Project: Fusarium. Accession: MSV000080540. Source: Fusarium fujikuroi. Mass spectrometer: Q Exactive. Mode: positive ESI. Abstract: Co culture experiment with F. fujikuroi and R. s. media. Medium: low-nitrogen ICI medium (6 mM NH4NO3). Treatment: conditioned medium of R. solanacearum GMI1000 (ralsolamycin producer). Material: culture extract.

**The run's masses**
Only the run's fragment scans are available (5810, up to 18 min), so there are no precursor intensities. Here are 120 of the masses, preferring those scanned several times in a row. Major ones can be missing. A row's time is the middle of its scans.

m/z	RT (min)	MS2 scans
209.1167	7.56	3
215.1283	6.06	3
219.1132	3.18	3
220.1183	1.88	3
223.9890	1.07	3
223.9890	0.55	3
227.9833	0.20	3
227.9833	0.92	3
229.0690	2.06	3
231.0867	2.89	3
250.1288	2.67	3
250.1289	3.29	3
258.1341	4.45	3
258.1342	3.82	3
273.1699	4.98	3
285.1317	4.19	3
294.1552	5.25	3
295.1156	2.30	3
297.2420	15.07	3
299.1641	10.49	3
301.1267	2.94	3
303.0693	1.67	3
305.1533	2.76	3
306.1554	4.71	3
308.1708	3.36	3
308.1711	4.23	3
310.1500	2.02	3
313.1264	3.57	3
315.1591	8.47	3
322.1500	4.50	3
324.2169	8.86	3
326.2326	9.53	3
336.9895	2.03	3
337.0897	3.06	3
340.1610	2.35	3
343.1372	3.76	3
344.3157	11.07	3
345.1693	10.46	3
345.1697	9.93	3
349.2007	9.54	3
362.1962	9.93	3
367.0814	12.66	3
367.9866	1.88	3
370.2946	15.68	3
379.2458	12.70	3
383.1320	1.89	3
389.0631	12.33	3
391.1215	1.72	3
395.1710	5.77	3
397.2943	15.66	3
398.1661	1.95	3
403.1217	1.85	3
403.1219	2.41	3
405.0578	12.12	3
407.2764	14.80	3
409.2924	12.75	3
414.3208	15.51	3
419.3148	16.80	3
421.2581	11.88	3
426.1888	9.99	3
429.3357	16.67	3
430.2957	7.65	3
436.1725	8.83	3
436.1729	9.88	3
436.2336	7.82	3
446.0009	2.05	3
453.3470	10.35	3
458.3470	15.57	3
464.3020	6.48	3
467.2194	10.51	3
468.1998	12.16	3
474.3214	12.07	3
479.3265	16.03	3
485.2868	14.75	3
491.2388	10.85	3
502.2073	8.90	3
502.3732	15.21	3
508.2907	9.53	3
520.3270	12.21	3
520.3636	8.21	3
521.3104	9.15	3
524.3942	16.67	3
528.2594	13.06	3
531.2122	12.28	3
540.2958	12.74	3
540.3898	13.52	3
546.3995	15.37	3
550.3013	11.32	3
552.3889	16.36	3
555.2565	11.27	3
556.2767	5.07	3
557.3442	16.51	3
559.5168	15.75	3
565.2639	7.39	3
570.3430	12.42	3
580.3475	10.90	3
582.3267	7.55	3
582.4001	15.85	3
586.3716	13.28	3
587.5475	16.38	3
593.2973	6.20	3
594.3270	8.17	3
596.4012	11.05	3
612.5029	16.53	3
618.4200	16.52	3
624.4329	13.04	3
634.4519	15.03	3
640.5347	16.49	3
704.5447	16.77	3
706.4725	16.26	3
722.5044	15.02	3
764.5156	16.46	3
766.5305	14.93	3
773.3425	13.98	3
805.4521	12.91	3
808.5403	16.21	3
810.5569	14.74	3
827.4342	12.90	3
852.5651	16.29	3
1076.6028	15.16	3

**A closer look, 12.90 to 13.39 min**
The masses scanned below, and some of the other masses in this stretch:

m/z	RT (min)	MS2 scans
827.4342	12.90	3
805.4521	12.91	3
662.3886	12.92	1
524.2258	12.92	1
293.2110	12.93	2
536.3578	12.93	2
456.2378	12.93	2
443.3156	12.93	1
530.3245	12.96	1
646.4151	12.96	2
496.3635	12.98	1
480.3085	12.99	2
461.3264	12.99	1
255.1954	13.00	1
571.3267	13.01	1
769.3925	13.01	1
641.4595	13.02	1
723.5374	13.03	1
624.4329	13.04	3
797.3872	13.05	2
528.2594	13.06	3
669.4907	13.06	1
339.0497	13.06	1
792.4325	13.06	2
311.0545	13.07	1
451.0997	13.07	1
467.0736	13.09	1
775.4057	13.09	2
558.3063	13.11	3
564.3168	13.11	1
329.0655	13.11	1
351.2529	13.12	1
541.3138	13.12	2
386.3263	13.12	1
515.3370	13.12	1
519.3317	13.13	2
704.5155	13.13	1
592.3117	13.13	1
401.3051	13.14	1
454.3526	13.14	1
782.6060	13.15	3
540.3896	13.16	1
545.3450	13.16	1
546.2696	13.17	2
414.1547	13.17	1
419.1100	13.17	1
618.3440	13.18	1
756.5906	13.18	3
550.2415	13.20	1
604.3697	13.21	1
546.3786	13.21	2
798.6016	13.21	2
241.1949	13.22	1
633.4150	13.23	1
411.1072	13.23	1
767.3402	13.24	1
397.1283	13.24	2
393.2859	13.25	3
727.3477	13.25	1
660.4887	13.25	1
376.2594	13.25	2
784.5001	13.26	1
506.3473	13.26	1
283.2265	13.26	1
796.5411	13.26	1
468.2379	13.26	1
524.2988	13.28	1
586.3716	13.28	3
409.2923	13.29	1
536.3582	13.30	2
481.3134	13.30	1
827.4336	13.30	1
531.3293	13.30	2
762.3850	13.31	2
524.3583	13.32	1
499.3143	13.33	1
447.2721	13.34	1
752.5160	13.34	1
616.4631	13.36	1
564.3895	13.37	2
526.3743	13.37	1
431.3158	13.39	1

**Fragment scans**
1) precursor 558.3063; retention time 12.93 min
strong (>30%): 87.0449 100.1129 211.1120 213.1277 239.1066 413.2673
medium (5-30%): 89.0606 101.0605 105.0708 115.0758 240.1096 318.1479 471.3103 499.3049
Ion formula probably C31H44NO8+. Estimated probability 0.61.
Annotated peaks: 87.0449 = C4H7O2+ | 100.1129 = C6H14N+ | 101.0605 = C5H9O2+ | 105.0708 = C8H9+ | 115.0758 = C6H11O2+ | 211.1120 = C15H15O+ | 213.1277 = C15H17O+ | 239.1066 = C16H15O2+ | 318.1479 = C18H22O5+• | 471.3103 = C29H43O5+ loss of C2HNO3 | 499.3049 = C30H43O6+ loss of CHNO2

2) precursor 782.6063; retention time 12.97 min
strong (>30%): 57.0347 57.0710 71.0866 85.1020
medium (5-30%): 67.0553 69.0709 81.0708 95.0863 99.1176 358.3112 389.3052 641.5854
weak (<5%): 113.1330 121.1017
Ion formula probably C45H85NO7P+. Estimated probability 0.78. Likely class: Glycerophospholipids.
Annotated peaks: 57.0347 = C3H5O+ | 57.0710 = C4H9+ | 67.0553 = C5H7+ | 69.0709 = C5H9+ | 71.0866 = C5H11+ | 81.0708 = C6H9+ | 85.1020 = C6H13+ | 95.0863 = C7H11+ | 99.1176 = C7H15+ | 113.1330 = C8H17+ | 121.1017 = C9H13+ | 358.3112 = C24H40NO+ | 389.3052 = C25H41O3+ | 641.5854 = C43H77O3+

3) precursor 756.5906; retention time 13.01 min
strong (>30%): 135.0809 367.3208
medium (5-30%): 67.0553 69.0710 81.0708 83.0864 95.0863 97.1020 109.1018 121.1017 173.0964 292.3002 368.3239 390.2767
C43H83NO7P+; most likely C43H82NO7P as [M+H]+. No structure assigned. Estimated probability 0.96. Likely class: Glycerophospholipids.
Annotated peaks: 67.0553 = C5H7+ | 69.0710 = C5H9+ | 81.0708 = C6H9+ | 83.0864 = C6H11+ | 95.0863 = C7H11+ | 97.1020 = C7H13+ | 109.1018 = C8H13+ | 121.1017 = C9H13+ | 173.0964 = C12H13O+ | 292.3002 = C20H38N+ | 367.3208 = C23H43O3+ | 390.2767 = C20H41NO4P+

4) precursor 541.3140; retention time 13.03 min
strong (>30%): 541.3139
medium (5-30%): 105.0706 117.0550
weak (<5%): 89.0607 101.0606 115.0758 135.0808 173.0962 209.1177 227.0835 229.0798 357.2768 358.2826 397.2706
C30H46NaO7+; most likely C30H46O7 as [M+Na]+. No structure assigned. This scan alone may not settle the call. Estimated probability 0.73.
Annotated peaks: 101.0606 = C5H9O2+ | 105.0706 = C8H9+ | 115.0758 = C6H11O2+ | 117.0550 = C5H9O3+ | 173.0962 = C12H13O+ | 209.1177 = C12H17O3+ | 357.2768 = C22H38NaO2+ | 397.2706 = C24H38NaO3+ | 541.3139 = C30H46NaO7+ (precursor)
Possible structures for C30H46O7 [M+Na]+ (probability): Cucurbitacin F, CC(C)(O)C=CC(=O)C(C)(O)C1C(O)CC2(C)C3CC=C4C(CC(O)C(O)C4(C)C)C3(C)C(=O)CC12C: 0.11 | none of these: 0.89

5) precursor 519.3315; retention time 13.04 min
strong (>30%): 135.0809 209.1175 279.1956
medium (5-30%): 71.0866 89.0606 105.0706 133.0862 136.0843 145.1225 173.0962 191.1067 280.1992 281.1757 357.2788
Appears at about the same time as scan 4, and together they fit one molecule, C30H46O7, as [M+Na]+ there and [M+H]+ here. That would make the ion C30H47O7+.
Annotated peaks: 71.0866 = C5H11+ | 105.0706 = C8H9+ | 145.1225 = C8H17O2+ | 173.0962 = C12H13O+ | 191.1067 = C12H15O2+ | 209.1175 = C12H17O3+ | 279.1956 = C17H27O3+ | 281.1757 = C16H25O4+ | 357.2788 = C24H37O2+

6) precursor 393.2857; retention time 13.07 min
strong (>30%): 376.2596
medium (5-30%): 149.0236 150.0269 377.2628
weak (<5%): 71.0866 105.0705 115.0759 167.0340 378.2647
Ion formula probably C21H37N4O3+. Estimated probability 0.64.
Annotated peaks: 71.0866 = C5H11+ | 115.0759 = C6H11O2+ | 149.0236 = C8H5O3+ | 376.2596 = C21H34N3O3+ loss of NH3
Possible structures for C21H33N3O3 [M+NH4]+ (probability): CC(C)(C)C(=O)Nc1cc(NC(=O)C(C)(C)C)cc(NC(=O)C(C)(C)C)c1: 0.25 | none of these: 0.75

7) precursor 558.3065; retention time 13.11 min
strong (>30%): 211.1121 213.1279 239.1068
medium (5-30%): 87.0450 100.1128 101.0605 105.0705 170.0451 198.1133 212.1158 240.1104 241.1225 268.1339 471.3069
Ion formula probably C31H44NO8+. Estimated probability 0.61.
Annotated peaks: 87.0450 = C4H7O2+ | 100.1128 = C6H14N+ | 101.0605 = C5H9O2+ | 105.0705 = C8H9+ | 170.0451 = C7H8NO4+ | 198.1133 = C10H16NO3+ | 211.1121 = C15H15O+ | 213.1279 = C15H17O+ | 239.1068 = C16H15O2+ | 241.1225 = C16H17O2+ | 268.1339 = C17H18NO2+

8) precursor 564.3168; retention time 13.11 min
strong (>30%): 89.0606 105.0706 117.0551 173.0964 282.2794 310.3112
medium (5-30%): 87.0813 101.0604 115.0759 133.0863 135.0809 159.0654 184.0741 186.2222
Candidate ion formulas, none certain: C30H46NO9+, score 0.66. If C30H46NO9+: assigned ions: 310.3112 C20H40NO+, 282.2794 C18H36NO+, 186.2222 C12H28N+, 173.0964 C12H13O+, 159.0654 C7H11O4+, 133.0863 C6H13O3+, 117.0551 C5H9O3+, 115.0759 C6H11O2+, 105.0706 C8H9+, 101.0604 C5H9O2+, 89.0606 C4H9O2+, 87.0813 C5H11O+.

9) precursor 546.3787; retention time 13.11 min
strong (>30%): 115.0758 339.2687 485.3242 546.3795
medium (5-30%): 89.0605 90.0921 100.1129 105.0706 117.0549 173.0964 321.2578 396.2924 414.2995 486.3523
Ion formula probably C32H52NO6+. Estimated probability 0.78.
Annotated peaks: 90.0921 = C4H12NO+ | 100.1129 = C6H14N+ | 105.0706 = C8H9+ | 115.0758 = C6H11O2+ | 117.0549 = C5H9O3+ | 173.0964 = C12H13O+ | 321.2578 = C24H33+ | 339.2687 = C24H35O+ | 396.2924 = C26H38NO2+ | 546.3795 = C32H52NO6+ (precursor)

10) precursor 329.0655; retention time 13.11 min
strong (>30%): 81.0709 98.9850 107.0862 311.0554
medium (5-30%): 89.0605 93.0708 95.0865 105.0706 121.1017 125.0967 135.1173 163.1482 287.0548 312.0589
C17H13O7+; most likely C17H12O7 as [M+H]+. No structure assigned.

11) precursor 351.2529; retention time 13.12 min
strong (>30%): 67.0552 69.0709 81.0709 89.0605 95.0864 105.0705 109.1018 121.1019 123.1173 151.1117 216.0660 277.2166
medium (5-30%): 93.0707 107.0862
C21H35O4+; most likely C21H34O4 as [M+H]+. No structure assigned. Estimated probability 1.00.
Annotated peaks: 67.0552 = C5H7+ | 69.0709 = C5H9+ | 81.0709 = C6H9+ | 93.0707 = C7H9+ | 95.0864 = C7H11+ | 105.0705 = C8H9+ | 107.0862 = C8H11+ | 109.1018 = C8H13+ | 121.1019 = C9H13+ | 123.1173 = C9H15+ | 151.1117 = C10H15O+ | 277.2166 = C18H29O2+ loss of C3H6O2
Possible structures for C21H34O4 [M+H]+ (probability): 10-Gingerol, CCCCCCCCCC(O)CC(=O)CCc1ccc(O)c(OC)c1: 0.44 | COC(=O)C1(C)CCCC2(C)C3CCC4CC3(CCC12)CC4(O)OC: 0.05 | none of these: 0.51

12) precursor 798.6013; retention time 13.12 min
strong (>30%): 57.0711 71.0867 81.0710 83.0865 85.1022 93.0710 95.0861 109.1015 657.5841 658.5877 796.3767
PE 40:3, C45H84NO8P, [M+H]+; phosphatidylethanolamine by its class-specific fragments. Sum composition; the individual chains are not resolved.
Annotated peaks: 71.0867 = C5H11+ | 81.0710 = C6H9+ | 83.0865 = C6H11+ | 85.1022 = C6H13+ | 93.0710 = C7H9+ | 95.0861 = C7H11+ | 109.1015 = C8H13+ | 657.5841 = C43H77O4+

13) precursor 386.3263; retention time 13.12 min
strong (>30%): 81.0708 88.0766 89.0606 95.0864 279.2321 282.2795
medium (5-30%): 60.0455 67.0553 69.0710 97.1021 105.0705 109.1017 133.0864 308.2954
The ion is C22H44NO4+. Estimated probability 0.94.
Annotated peaks: 60.0455 = C2H6NO+ | 67.0553 = C5H7+ | 69.0710 = C5H9+ | 81.0708 = C6H9+ | 88.0766 = C4H10NO+ | 95.0864 = C7H11+ | 97.1021 = C7H13+ | 105.0705 = C8H9+ | 109.1017 = C8H13+ | 282.2795 = C18H36NO+ | 308.2954 = C20H38NO+ loss of C2H6O3

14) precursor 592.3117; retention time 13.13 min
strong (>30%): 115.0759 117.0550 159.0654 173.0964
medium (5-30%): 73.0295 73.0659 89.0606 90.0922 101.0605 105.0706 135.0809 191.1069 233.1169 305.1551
C31H46NO10+; most likely C31H42O10 as [M+NH4]+. No structure assigned. Estimated probability 0.94.
Annotated peaks: 73.0295 = C3H5O2+ | 73.0659 = C4H9O+ | 89.0606 = C4H9O2+ | 101.0605 = C5H9O2+ | 105.0706 = C8H9+ | 115.0759 = C6H11O2+ | 117.0550 = C5H9O3+ | 159.0654 = C7H11O4+ | 173.0964 = C12H13O+ | 191.1069 = C12H15O2+ | 233.1169 = C14H17O3+ | 305.1551 = C21H21O2+

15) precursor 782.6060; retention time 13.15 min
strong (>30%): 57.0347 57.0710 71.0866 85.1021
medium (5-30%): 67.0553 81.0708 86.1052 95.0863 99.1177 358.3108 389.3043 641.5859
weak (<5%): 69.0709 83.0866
Ion formula probably C45H85NO7P+. Estimated probability 0.78. Likely class: Glycerophospholipids.
Annotated peaks: 57.0347 = C3H5O+ | 57.0710 = C4H9+ | 67.0553 = C5H7+ | 69.0709 = C5H9+ | 71.0866 = C5H11+ | 81.0708 = C6H9+ | 83.0866 = C6H11+ | 85.1021 = C6H13+ | 95.0863 = C7H11+ | 99.1177 = C7H15+ | 358.3108 = C24H40NO+ | 389.3043 = C25H41O3+ | 641.5859 = C43H77O3+

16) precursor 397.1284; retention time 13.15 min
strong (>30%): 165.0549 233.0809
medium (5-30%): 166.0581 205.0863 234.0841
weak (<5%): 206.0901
C22H21O7+; most likely C22H20O7 as [M+H]+. No structure assigned. Estimated probability 0.78.
Annotated peaks: 165.0549 = C9H9O3+ | 205.0863 = C12H13O3+ | 233.0809 = C13H13O4+
Possible structures for C22H20O7 [M+H]+ (probability): CC=CC1=CC2=CC(=O)C(C)(OC(=O)c3c(C)cc(O)cc3OC)C(=O)C2=CO1: 0.10 | none of these: 0.90

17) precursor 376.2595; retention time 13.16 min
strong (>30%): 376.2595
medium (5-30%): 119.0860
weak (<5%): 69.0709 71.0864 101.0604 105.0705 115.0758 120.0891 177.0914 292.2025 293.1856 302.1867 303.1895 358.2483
The ion is C21H34N3O3+. Estimated probability 0.97.
Annotated peaks: 69.0709 = C5H9+ | 71.0864 = C5H11+ | 101.0604 = C5H9O2+ | 105.0705 = C8H9+ | 115.0758 = C6H11O2+ | 119.0860 = C9H11+ | 177.0914 = C11H13O2+ | 292.2025 = C16H26N3O2+ loss of C5H8O | 293.1856 = C16H25N2O3+ loss of C5H9N | 302.1867 = C17H24N3O2+ loss of C4H10O | 358.2483 = C21H32N3O2+ loss of H2O | 376.2595 = C21H34N3O3+ (precursor)

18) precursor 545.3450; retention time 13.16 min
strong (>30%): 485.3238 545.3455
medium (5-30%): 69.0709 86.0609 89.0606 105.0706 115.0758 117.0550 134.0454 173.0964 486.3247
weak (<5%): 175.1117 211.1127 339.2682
C30H50NaO7+; most likely C30H50O7 as [M+Na]+. No structure assigned. Estimated probability 0.84.
Annotated peaks: 69.0709 = C5H9+ | 105.0706 = C8H9+ | 115.0758 = C6H11O2+ | 117.0550 = C5H9O3+ | 173.0964 = C12H13O+ | 175.1117 = C12H15O+ | 211.1127 = C15H15O+ | 485.3238 = C28H46NaO5+ loss of C2H4O2 | 545.3455 = C30H50NaO7+ (precursor)

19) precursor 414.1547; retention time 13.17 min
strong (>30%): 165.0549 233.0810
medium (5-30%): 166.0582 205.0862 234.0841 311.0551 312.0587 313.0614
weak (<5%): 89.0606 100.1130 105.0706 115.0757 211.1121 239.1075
Elutes with scan 16, and the two masses fit one molecule, C22H20O7, as [M+H]+ there and [M+NH4]+ here. [M+NH4]+ of C22H20O7; a weak lead is CC=CC1=CC2=CC(=O)C(C)(OC(=O)c3c(C)cc(O)cc3OC)C(=O)C2=CO1 or something close to it. Estimated probability 0.50.
Annotated peaks: 105.0706 = C8H9+ | 165.0549 = C9H9O3+ | 205.0862 = C12H13O3+ | 211.1121 = C15H15O+ | 233.0810 = C13H13O4+ | 239.1075 = C16H15O2+ | 311.0551 = C17H11O6+

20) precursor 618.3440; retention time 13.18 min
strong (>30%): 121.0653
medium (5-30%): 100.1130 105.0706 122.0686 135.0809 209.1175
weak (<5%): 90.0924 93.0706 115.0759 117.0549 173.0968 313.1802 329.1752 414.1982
Ion formula probably C38H44N5O3+. Estimated probability 0.63.
Annotated peaks: 90.0924 = C4H12NO+ | 100.1130 = C6H14N+ | 105.0706 = C8H9+ | 209.1175 = C12H17O3+

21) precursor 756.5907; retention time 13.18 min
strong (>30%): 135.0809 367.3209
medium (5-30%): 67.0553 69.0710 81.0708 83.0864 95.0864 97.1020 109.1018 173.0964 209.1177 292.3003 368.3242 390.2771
C43H83NO7P+; most likely C43H82NO7P as [M+H]+. No structure assigned. Estimated probability 0.96. Likely class: Glycerophospholipids.
Annotated peaks: 67.0553 = C5H7+ | 69.0710 = C5H9+ | 81.0708 = C6H9+ | 83.0864 = C6H11+ | 95.0864 = C7H11+ | 97.1020 = C7H13+ | 109.1018 = C8H13+ | 173.0964 = C12H13O+ | 209.1177 = C12H17O3+ | 292.3003 = C20H38N+ | 367.3209 = C23H43O3+ | 390.2771 = C20H41NO4P+

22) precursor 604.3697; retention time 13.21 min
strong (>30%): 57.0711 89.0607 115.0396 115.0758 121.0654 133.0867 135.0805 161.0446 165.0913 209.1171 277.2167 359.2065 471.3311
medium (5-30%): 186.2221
Ion formula probably C30H54NO11+. Estimated probability 0.54.
Annotated peaks: 89.0607 = C4H9O2+ | 115.0396 = C5H7O3+ | 115.0758 = C6H11O2+ | 133.0867 = C6H13O3+ | 161.0446 = C6H9O5+ | 165.0913 = C10H13O2+ | 186.2221 = C12H28N+ | 209.1171 = C12H17O3+ | 277.2167 = C18H29O2+ | 359.2065 = C18H31O7+ | 471.3311 = C26H47O7+

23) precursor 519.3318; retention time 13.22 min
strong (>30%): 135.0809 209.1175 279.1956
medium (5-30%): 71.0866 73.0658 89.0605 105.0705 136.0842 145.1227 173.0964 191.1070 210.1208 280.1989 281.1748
Elutes with scan 4, and together they fit one molecule, C30H46O7, as [M+Na]+ there and [M+H]+ here. That would make the ion C30H47O7+.
Annotated peaks: 71.0866 = C5H11+ | 73.0658 = C4H9O+ | 105.0705 = C8H9+ | 145.1227 = C8H17O2+ | 173.0964 = C12H13O+ | 191.1070 = C12H15O2+ | 209.1175 = C12H17O3+ | 279.1956 = C17H27O3+ | 281.1748 = C16H25O4+

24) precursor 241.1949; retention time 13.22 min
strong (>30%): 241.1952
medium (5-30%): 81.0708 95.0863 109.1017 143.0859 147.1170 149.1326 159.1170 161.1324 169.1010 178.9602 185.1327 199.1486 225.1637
The ion is C18H25+. Estimated probability 1.00.
Annotated peaks: 81.0708 = C6H9+ | 95.0863 = C7H11+ | 109.1017 = C8H13+ | 143.0859 = C11H11+ loss of C7H14 | 147.1170 = C11H15+ loss of C7H10 | 149.1326 = C11H17+ loss of C7H8 | 159.1170 = C12H15+ loss of C6H10 | 161.1324 = C12H17+ loss of C6H8 | 169.1010 = C13H13+ loss of C5H12 | 185.1327 = C14H17+ loss of C4H8 | 199.1486 = C15H19+ loss of C3H6 | 225.1637 = C17H21+ loss of CH4 | 241.1952 = C18H25+ (precursor)

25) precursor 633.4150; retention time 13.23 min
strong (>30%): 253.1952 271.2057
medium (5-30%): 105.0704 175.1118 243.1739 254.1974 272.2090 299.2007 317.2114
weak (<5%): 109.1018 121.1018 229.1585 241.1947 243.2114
The ion is C40H57O6+. Estimated probability 0.99.
Annotated peaks: 105.0704 = C8H9+ | 109.1018 = C8H13+ | 121.1018 = C9H13+ | 175.1118 = C12H15O+ | 229.1585 = C16H21O+ | 243.1739 = C17H23O+ | 243.2114 = C18H27+ | 253.1952 = C19H25+ | 271.2057 = C19H27O+ | 299.2007 = C20H27O2+ | 317.2114 = C20H29O3+
Possible structures for C20H28O3 [2M+H]+ (probability): C=C1C(=O)C23CCC4C(C)(C(=O)O)CCCC4(C)C2CCC1C3: 0.07 | C=C1C(=O)C23CCC1CC2C1(C)CCCC(C)(C(=O)O)C1CC3: 0.04 | none of these: 0.89

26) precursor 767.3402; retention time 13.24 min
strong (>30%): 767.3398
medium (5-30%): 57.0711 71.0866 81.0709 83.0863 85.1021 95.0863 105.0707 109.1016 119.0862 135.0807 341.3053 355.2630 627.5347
Fragments with one fitting formula: 119.0862 C9H11+, 109.1016 C8H13+, 105.0707 C8H9+, 95.0863 C7H11+, 85.1021 C6H13+, 83.0863 C6H11+, 81.0709 C6H9+, 71.0866 C5H11+.

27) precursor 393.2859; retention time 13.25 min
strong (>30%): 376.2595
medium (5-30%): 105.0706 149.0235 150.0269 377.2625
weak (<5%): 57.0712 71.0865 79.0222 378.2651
Ion formula probably C21H37N4O3+. Estimated probability 0.64.
Annotated peaks: 71.0865 = C5H11+ | 105.0706 = C8H9+ | 149.0235 = C8H5O3+ | 376.2595 = C21H34N3O3+ loss of NH3
Possible structures for C21H33N3O3 [M+NH4]+ (probability): CC(C)(C)C(=O)Nc1cc(NC(=O)C(C)(C)C)cc(NC(=O)C(C)(C)C)c1: 0.25 | none of these: 0.75

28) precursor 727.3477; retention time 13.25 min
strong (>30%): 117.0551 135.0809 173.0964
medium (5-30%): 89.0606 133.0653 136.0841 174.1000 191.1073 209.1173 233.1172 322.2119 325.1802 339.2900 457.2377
Fragments with one fitting formula: 117.0551 C5H9O3+, 89.0606 C4H9O2+.

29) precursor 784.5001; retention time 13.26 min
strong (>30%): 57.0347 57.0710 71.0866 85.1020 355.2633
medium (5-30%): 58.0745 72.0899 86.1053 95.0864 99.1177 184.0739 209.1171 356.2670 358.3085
Fragments with one fitting formula: 99.1177 C7H15+, 95.0864 C7H11+, 85.1020 C6H13+, 71.0866 C5H11+.

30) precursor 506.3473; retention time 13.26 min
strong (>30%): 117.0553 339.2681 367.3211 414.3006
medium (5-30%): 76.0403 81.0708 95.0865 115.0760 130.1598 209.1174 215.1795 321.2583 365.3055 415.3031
C29H48NO6+; most likely C29H47NO6 as [M+H]+. No structure assigned. Estimated probability 0.95. Likely class: Steroids and steroid derivatives.
Annotated peaks: 76.0403 = C2H6NO2+ | 81.0708 = C6H9+ | 95.0865 = C7H11+ | 115.0760 = C6H11O2+ | 117.0553 = C5H9O3+ | 130.1598 = C8H20N+ | 209.1174 = C12H17O3+ | 215.1795 = C16H23+ | 339.2681 = C24H35O+ | 365.3055 = C23H41O3+ | 367.3211 = C23H43O3+ | 414.3006 = C26H40NO3+ loss of C3H8O3
Possible structures for C29H47NO6 [M+H]+ (probability): CCC(=O)OC1CC2C(CCC3CC(O)CCC32C)C2CCC(C(C)CCC(=O)NCC(=O)O)C12C: 0.08 | CCC(=O)OC1CCC2(C)C(CCC3C2CC(O)C2(C)C(C(C)CCC(=O)NCC(=O)O)CCC32)C1 (in silico): 0.08 | none of these: 0.84

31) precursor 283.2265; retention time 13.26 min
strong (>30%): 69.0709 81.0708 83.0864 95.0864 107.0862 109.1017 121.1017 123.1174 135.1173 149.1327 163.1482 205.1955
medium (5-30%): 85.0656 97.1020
The ion is C17H31O3+. Estimated probability 0.99.
Annotated peaks: 69.0709 = C5H9+ | 81.0708 = C6H9+ | 83.0864 = C6H11+ | 85.0656 = C5H9O+ | 95.0864 = C7H11+ | 97.1020 = C7H13+ | 107.0862 = C8H11+ | 109.1017 = C8H13+ | 121.1017 = C9H13+ | 123.1174 = C9H15+ | 135.1173 = C10H15+ | 149.1327 = C11H17+ | 163.1482 = C12H19+ | 205.1955 = C15H25+ loss of C2H6O3

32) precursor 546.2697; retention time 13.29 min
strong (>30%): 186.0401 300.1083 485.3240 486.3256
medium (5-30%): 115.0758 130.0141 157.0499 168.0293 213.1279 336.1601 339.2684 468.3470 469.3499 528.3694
C29H40NO9+; most likely C29H39NO9 as [M+H]+. No structure assigned. Estimated probability 0.79.
Annotated peaks: 115.0758 = C6H11O2+ | 130.0141 = C4H4NO4+ | 157.0499 = C7H9O4+ | 168.0293 = C7H6NO4+ | 186.0401 = C7H8NO5+ | 213.1279 = C15H17O+ | 300.1083 = C13H18NO7+ | 336.1601 = C21H22NO3+ | 339.2684 = C24H35O+

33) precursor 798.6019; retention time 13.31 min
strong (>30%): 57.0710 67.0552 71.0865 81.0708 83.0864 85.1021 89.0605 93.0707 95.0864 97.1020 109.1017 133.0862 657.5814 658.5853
The ion is C45H85NO8P+. Estimated probability 0.99. Likely class: Glycerophospholipids.
Annotated peaks: 57.0710 = C4H9+ | 67.0552 = C5H7+ | 71.0865 = C5H11+ | 81.0708 = C6H9+ | 83.0864 = C6H11+ | 85.1021 = C6H13+ | 93.0707 = C7H9+ | 95.0864 = C7H11+ | 97.1020 = C7H13+ | 109.1017 = C8H13+ | 657.5814 = C43H77O4+

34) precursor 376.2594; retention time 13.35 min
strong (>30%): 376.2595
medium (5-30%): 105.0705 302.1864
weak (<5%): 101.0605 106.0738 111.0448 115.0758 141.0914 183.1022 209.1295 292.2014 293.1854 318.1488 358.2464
C21H34N3O3+; most likely C21H33N3O3 as [M+H]+. No structure assigned. Estimated probability 0.81.
Annotated peaks: 101.0605 = C5H9O2+ | 105.0705 = C8H9+ | 111.0448 = C6H7O2+ | 115.0758 = C6H11O2+ | 141.0914 = C8H13O2+ | 183.1022 = C10H15O3+ | 209.1295 = C11H17N2O2+ | 292.2014 = C16H26N3O2+ loss of C5H8O | 293.1854 = C16H25N2O3+ loss of C5H9N | 302.1864 = C17H24N3O2+ loss of C4H10O | 376.2595 = C21H34N3O3+ (precursor)
Possible structures for C21H33N3O3 [M+H]+ (probability): CC(C)(C)C(=O)Nc1cc(NC(=O)C(C)(C)C)cc(NC(=O)C(C)(C)C)c1: 0.25 | none of these: 0.75

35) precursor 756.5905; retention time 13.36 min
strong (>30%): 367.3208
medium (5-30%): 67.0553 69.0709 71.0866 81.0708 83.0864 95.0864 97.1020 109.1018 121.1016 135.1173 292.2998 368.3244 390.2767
C43H83NO7P+; most likely C43H82NO7P as [M+H]+. No structure assigned. Estimated probability 0.98. Likely class: Glycerophospholipids.
Annotated peaks: 67.0553 = C5H7+ | 69.0709 = C5H9+ | 71.0866 = C5H11+ | 81.0708 = C6H9+ | 83.0864 = C6H11+ | 95.0864 = C7H11+ | 97.1020 = C7H13+ | 109.1018 = C8H13+ | 121.1016 = C9H13+ | 135.1173 = C10H15+ | 292.2998 = C20H38N+ | 367.3208 = C23H43O3+ | 390.2767 = C20H41NO4P+

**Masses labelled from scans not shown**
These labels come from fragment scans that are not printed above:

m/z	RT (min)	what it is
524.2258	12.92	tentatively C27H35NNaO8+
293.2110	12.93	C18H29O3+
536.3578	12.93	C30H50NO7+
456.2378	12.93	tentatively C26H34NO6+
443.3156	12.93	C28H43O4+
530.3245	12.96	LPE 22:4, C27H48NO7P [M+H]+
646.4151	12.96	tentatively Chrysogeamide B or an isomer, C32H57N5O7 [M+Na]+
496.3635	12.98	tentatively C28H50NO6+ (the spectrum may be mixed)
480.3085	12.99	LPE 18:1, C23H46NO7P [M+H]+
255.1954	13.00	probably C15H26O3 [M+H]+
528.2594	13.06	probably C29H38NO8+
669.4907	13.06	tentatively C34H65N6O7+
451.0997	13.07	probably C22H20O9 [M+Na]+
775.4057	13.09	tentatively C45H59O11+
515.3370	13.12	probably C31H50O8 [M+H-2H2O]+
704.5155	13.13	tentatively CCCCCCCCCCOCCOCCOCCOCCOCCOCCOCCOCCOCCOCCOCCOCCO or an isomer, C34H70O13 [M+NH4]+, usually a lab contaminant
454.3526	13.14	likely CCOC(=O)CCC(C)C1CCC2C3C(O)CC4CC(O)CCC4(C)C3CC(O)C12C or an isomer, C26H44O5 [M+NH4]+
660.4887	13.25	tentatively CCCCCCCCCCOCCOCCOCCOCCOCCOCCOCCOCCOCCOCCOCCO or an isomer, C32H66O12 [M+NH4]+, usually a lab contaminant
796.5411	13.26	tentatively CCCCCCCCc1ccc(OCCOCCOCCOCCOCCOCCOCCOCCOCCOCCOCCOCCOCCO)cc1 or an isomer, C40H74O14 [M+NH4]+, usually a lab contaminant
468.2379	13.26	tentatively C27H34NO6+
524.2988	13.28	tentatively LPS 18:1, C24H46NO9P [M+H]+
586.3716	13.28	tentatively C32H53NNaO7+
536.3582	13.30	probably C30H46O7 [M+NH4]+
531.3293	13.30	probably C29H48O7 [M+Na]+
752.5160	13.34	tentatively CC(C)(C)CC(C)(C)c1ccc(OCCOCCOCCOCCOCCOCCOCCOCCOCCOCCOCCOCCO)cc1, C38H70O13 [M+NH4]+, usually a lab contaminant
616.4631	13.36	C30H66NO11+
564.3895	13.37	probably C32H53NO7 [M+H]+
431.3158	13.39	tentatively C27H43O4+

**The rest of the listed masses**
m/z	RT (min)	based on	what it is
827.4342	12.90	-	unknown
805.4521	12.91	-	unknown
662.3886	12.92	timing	probably [M+K]+ of the molecule that gives 646.4151 (tentatively Chrysogeamide B or an isomer)
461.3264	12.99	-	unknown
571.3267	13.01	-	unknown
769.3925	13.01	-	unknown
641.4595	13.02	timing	probably [M+NH4]+ of the molecule that gives 646.4151 (tentatively Chrysogeamide B or an isomer)
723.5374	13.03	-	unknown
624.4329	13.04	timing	probably [M+H]+ of the molecule that gives 646.4151 (tentatively Chrysogeamide B or an isomer)
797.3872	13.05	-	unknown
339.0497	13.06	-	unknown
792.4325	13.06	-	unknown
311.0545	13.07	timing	probably [M+H-H2O]+ of the molecule that gives 329.0655 (C17H12O7)
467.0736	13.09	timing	probably [M+K]+ of the molecule that gives 451.0997 (C22H20O9)
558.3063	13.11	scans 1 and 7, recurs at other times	tentatively C31H44NO8+ (perhaps background, or a peak's tail)
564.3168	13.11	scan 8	unknown
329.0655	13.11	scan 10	probably C17H12O7 [M+H]+
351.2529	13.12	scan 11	probably C21H34O4 [M+H]+
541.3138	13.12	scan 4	probably C30H46O7 [M+Na]+
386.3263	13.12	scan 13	C22H44NO4+
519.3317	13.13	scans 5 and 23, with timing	probably [M+H]+ of the molecule that gives 541.3138 (C30H46O7)
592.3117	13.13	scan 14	probably C31H42O10 [M+NH4]+
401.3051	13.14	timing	probably [M+H-2H2O]+ of the molecule that gives 454.3526 (C26H44O5)
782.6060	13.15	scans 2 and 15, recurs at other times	tentatively C45H85NO7P+ (perhaps background, or a peak's tail)
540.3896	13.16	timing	probably [M+NH4]+ of the molecule that gives 545.3450 (C30H50O7)
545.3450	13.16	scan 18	probably C30H50O7 [M+Na]+
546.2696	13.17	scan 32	probably C29H39NO9 [M+H]+
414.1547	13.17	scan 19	tentatively CC=CC1=CC2=CC(=O)C(C)(OC(=O)c3c(C)cc(O)cc3OC)C(=O)C2=CO1 or an isomer, C22H20O7 [M+NH4]+
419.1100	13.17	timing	probably [M+Na]+ of the molecule that gives 414.1547 (C22H20O7)
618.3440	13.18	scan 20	tentatively C38H44N5O3+
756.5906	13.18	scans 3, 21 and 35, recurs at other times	probably C43H82NO7P [M+H]+ (perhaps background, or a peak's tail)
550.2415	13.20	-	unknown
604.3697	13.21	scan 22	tentatively C30H54NO11+
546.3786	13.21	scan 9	tentatively C32H52NO6+
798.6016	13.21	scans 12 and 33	PE 40:3, C45H84NO8P [M+H]+
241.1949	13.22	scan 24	C18H25+
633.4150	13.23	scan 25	C40H57O6+
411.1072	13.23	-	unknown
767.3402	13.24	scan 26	unknown
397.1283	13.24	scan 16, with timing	probably [M+H]+ of the molecule that gives 414.1547 (C22H20O7)
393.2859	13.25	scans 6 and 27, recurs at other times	tentatively C21H37N4O3+ (perhaps background, or a peak's tail)
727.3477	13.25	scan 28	unknown
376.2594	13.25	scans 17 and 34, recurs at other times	probably C21H33N3O3 [M+H]+ (perhaps background, or a peak's tail)
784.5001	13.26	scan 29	unknown
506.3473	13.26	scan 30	probably C29H47NO6 [M+H]+
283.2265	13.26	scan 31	C17H31O3+
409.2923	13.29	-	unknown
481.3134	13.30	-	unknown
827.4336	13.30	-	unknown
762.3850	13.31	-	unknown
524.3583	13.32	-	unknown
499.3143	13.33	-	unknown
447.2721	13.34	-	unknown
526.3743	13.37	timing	probably [M+NH4]+ of the molecule that gives 531.3293 (C29H48O7)

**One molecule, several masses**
- At 12.96 min, 4 masses probably come from one molecule, tentatively Chrysogeamide B or an isomer (C32H57N5O7): 646.4151 [M+Na]+, 624.4329 [M+H]+, 641.4595 [M+NH4]+ and 662.3886 [M+K]+.
- At 13.07 min, 2 masses probably come from one molecule, C22H20O9: 451.0997 [M+Na]+ and 467.0736 [M+K]+.
- At 13.11 min, 2 masses probably come from one molecule, C17H12O7: 329.0655 [M+H]+ and 311.0545 [M+H-H2O]+.
- At 13.12 min, 2 masses probably come from one molecule, C30H46O7: 541.3138 [M+Na]+ and 519.3317 [M+H]+.
- At 13.14 min, 2 masses probably come from one molecule, likely CCOC(=O)CCC(C)C1CCC2C3C(O)CC4CC(O)CCC4(C)C3CC(O)C12C or an isomer (C26H44O5): 454.3526 [M+NH4]+ and 401.3051 [M+H-2H2O]+.
- At 13.16 min, 2 masses probably come from one molecule, C30H50O7: 545.3450 [M+Na]+ and 540.3896 [M+NH4]+.
- At 13.17 min, 3 masses probably come from one molecule, tentatively CC=CC1=CC2=CC(=O)C(C)(OC(=O)c3c(C)cc(O)cc3OC)C(=O)C2=CO1 or an isomer (C22H20O7): 414.1547 [M+NH4]+, 397.1283 [M+H]+ and 419.1100 [M+Na]+.
- At 13.30 min, 2 masses probably come from one molecule, C29H48O7: 531.3293 [M+Na]+ and 526.3743 [M+NH4]+.